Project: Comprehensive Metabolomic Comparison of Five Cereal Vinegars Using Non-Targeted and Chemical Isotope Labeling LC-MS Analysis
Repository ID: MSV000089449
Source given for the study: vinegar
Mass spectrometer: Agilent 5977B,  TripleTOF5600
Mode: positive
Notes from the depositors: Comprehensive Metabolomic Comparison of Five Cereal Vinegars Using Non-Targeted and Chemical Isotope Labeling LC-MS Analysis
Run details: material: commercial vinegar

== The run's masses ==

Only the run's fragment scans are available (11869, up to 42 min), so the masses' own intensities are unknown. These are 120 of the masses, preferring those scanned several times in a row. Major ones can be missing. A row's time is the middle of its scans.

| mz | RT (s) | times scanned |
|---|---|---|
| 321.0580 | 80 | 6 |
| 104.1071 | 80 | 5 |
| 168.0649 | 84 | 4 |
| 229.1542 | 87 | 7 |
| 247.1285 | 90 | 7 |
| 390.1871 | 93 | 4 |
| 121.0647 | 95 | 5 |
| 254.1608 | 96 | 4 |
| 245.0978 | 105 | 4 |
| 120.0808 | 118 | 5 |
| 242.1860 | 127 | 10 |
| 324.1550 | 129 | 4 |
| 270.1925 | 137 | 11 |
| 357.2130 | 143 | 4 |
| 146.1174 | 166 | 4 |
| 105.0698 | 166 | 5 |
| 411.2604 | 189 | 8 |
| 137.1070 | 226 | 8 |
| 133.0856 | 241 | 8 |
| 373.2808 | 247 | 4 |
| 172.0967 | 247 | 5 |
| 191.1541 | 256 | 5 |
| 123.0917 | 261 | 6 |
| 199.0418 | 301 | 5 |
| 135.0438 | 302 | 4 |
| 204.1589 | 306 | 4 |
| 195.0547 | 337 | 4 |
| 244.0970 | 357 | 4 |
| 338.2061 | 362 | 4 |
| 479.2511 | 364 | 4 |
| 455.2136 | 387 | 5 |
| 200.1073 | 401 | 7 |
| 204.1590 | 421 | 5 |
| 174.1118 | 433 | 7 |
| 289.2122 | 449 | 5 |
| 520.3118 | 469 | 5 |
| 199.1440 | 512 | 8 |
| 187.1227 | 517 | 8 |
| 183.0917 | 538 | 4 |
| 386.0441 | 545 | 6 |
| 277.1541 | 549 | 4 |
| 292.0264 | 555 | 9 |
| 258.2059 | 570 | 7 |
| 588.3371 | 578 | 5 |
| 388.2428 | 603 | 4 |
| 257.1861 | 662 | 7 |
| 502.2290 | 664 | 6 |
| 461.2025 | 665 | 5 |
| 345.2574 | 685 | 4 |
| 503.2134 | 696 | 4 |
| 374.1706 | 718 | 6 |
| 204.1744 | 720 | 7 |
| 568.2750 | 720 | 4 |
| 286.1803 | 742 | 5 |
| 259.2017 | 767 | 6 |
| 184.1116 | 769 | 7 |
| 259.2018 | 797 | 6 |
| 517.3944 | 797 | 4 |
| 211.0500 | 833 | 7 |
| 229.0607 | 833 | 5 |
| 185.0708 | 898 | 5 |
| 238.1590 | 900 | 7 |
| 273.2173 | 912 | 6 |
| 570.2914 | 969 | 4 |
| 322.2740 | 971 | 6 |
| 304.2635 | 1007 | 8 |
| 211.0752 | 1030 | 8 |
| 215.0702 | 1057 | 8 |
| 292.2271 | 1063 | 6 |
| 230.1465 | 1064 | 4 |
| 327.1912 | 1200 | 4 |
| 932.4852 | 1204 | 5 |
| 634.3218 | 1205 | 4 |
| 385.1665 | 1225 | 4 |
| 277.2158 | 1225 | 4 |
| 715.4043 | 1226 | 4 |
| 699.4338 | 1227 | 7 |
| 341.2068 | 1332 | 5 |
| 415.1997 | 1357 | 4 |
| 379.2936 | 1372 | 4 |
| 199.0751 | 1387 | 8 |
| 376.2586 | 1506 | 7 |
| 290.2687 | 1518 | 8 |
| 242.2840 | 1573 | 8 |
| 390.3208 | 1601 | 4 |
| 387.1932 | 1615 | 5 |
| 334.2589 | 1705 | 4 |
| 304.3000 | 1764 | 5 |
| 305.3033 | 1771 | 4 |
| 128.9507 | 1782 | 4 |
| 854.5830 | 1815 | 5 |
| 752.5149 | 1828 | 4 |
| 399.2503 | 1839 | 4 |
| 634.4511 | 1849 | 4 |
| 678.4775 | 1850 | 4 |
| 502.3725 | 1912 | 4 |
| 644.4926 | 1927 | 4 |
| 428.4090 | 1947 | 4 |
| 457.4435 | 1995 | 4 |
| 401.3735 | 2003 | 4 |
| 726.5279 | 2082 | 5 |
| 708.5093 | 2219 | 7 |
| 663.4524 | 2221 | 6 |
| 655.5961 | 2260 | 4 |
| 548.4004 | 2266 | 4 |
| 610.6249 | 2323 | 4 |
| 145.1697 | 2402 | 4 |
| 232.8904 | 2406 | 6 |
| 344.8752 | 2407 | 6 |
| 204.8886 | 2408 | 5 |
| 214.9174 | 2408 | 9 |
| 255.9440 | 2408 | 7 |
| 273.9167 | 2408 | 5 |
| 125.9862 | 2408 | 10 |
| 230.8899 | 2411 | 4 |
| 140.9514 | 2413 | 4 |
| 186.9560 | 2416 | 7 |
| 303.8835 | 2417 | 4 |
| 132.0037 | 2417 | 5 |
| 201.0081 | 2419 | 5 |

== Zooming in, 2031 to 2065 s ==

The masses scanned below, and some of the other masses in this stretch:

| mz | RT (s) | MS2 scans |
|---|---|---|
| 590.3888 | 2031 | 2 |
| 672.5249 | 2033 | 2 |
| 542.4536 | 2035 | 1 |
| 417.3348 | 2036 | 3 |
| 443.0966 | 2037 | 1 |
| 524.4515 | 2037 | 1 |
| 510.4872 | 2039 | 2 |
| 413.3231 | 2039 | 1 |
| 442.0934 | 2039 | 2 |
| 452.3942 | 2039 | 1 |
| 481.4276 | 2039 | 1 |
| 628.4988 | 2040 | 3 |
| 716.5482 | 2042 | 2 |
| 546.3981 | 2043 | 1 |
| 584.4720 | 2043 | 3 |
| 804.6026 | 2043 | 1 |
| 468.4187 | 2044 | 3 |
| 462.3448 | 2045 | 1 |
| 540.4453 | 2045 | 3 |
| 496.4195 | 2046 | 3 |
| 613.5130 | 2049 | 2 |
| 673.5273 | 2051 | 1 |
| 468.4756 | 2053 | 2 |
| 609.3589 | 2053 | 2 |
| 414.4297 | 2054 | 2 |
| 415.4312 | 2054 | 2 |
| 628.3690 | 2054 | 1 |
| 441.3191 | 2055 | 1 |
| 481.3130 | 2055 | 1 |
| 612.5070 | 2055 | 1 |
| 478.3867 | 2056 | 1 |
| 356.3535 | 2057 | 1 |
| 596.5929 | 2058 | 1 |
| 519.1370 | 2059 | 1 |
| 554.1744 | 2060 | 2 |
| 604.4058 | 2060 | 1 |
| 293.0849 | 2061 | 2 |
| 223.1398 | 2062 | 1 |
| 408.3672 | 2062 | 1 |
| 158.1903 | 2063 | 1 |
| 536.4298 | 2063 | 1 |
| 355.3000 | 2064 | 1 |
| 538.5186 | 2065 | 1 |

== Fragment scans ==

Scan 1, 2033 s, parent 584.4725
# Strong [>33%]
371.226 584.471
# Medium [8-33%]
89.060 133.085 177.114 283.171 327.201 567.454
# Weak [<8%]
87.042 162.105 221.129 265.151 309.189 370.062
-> C30H66NO9+; most likely C30H62O9 as [M+NH4]+. No structure assigned.
Peaks:
89.060 C4H9O2+
133.085 C6H13O3+
177.114 C8H17O4+
309.189 C14H29O7+
327.201 C14H31O8+
371.226 C16H35O9+
584.471 C30H66NO9+ precursor
Possible structures for C30H62O9 [M+NH4]+ (probability):
CCCCCCCCCCCCCCOCCOCCOCCOCCOCCOCCOCCOCCO, p=43%
CCCCCCCCCCCCC(C)OCCOCCOCCOCCOCCOCCOCCOCCO (in silico), p=5%
something else, p=52%

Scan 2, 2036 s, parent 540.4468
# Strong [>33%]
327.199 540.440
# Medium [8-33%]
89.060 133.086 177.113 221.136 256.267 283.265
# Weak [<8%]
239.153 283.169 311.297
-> Ion formula C28H62NO8+; adduct and structure open.

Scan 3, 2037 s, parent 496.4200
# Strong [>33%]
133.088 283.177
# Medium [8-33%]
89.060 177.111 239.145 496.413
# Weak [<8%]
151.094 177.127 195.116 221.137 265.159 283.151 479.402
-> Ion formula C26H58NO7+; adduct and structure open.
Peaks:
283.177 C12H27O7+

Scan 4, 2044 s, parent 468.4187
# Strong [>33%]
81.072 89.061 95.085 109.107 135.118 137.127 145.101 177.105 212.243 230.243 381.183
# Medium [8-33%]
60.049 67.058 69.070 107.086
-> By mass alone: 145.101 C11H13+, 107.086 C8H11+, 95.085 C7H11+, 89.061 C4H9O2+, 69.070 C5H9+. Often a marker: 89.061 (polyethylene glycol unit); isomers are possible.

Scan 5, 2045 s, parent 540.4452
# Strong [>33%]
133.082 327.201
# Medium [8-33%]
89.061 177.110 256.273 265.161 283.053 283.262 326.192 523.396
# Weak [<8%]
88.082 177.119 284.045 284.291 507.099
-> C28H62NO8+; most likely C28H58O8 as [M+NH4]+. No structure assigned.

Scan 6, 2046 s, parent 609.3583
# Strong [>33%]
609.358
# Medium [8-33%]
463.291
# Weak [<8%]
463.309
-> Tentative composition C31H54NaO10+.
Peaks:
463.309 C27H43O6+
609.358 C31H54NaO10+ precursor

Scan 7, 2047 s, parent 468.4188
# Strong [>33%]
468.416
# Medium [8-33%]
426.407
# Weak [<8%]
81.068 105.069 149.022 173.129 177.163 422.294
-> Tentative formulas, best first: C32H54NO+, score 0.71. Top candidate: [M+H]+ of C32H53NO. If C32H54NO+: peaks explained: 426.407 C30H52N+, 177.163 C13H21+, 105.069 C8H9+. Mass differences fit C2H2O to 426.407.

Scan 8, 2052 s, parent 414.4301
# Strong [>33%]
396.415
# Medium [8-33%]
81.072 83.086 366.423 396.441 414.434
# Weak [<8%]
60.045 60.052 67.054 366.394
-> Ion formula C26H56NO2+; adduct and structure open. A better scan would help confirm this.

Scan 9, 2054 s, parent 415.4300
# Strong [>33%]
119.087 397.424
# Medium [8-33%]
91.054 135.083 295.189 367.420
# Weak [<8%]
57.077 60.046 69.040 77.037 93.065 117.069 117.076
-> Tentative composition C26H56NO2+. What was isolated is the M+1 isotope of that ion.

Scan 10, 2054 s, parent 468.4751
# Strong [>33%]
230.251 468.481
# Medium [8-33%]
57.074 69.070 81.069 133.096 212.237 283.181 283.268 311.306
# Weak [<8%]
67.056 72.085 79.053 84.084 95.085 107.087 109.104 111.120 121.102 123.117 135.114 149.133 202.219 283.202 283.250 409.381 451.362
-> Tentative composition C30H62NO2+.

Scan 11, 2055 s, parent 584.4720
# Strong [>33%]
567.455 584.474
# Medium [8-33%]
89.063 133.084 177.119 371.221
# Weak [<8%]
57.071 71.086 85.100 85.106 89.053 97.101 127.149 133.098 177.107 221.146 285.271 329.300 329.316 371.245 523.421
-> Ion formula C30H66NO9+; adduct and structure open. A better scan would help confirm this. Some main peaks are unassigned, so the spectrum may be mixed.

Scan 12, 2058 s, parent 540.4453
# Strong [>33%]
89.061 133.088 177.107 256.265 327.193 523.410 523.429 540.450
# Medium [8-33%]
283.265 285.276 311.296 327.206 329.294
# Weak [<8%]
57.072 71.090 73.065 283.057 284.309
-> Ion formula C28H62NO8+; adduct and structure open. A better scan would help confirm this.

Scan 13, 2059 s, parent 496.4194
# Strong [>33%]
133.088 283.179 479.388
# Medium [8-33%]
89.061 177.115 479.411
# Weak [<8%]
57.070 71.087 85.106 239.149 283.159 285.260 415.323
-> Tentative composition C26H58NO7+. The call may need more than this one scan.

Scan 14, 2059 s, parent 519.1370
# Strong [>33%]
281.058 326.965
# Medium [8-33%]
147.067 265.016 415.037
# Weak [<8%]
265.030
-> Reads as siloxane background ion.

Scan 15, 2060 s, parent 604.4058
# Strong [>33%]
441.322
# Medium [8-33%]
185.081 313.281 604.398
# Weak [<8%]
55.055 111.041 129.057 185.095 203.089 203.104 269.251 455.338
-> Tentative composition C31H58NO10+.
Peaks:
185.081 C9H13O4+
441.322 C25H45O6+
455.338 C26H47O6+

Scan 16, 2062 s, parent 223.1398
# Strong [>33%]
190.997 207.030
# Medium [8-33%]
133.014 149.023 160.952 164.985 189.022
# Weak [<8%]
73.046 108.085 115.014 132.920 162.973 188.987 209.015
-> Reads as siloxane background ion.

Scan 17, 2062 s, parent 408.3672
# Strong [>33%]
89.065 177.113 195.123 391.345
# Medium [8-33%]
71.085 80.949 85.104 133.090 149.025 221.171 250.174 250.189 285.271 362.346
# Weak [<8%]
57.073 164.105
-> Tentative composition C22H50NO5+. The call may need more than this one scan.

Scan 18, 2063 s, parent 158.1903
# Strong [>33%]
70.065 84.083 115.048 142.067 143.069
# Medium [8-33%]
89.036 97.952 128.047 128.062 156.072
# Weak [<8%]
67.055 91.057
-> Tentative composition C10H24N+. Some main peaks are unassigned, so the spectrum may be mixed.

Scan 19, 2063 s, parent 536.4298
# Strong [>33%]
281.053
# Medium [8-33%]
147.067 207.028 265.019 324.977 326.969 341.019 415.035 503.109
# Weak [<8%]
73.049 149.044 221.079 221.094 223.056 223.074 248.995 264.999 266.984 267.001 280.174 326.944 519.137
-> Reads as siloxane background ion.

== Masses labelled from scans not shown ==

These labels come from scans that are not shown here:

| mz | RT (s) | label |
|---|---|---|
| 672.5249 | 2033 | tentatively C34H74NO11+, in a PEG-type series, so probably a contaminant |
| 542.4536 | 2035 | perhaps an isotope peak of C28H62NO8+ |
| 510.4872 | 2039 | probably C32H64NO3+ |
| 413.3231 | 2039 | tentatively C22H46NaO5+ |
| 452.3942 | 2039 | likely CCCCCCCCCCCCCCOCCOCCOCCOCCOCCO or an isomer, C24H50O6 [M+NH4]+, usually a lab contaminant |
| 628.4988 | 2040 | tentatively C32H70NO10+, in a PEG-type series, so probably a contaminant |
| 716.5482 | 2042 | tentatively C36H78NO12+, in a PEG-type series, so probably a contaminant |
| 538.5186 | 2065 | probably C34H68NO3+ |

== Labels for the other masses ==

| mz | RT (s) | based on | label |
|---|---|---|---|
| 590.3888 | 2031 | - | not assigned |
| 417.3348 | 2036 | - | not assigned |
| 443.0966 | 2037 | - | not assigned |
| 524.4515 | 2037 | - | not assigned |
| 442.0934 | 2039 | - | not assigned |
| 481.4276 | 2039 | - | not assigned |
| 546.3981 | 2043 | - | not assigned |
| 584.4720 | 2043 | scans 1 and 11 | probably C30H62O9 [M+NH4]+, in a PEG-type series, so probably a contaminant |
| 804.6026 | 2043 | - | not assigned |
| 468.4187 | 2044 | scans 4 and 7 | not assigned |
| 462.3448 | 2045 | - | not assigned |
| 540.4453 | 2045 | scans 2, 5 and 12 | probably C28H58O8 [M+NH4]+, in a PEG-type series, so probably a contaminant |
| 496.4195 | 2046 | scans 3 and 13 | C26H58NO7+, in a PEG-type series, so probably a contaminant |
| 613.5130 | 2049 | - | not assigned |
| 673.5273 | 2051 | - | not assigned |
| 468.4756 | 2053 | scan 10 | tentatively C30H62NO2+ |
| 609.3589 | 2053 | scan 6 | tentatively C31H54NaO10+ |
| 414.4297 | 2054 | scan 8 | probably C26H56NO2+ |
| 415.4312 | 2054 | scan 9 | perhaps an isotope peak of C26H56NO2+ |
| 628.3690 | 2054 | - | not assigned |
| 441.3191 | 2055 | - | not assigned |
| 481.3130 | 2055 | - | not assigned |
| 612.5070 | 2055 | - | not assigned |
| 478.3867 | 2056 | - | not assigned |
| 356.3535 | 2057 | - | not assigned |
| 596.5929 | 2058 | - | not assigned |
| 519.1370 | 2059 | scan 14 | probably a siloxane background ion |
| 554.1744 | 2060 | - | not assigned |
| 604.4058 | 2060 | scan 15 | tentatively C31H58NO10+ |
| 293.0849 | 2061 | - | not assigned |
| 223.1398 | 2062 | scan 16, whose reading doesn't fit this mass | not assigned |
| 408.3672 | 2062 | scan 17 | tentatively C22H50NO5+ |
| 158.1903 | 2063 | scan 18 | tentatively C10H24N+ (the spectrum may be mixed) |
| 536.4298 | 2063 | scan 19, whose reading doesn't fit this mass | not assigned |
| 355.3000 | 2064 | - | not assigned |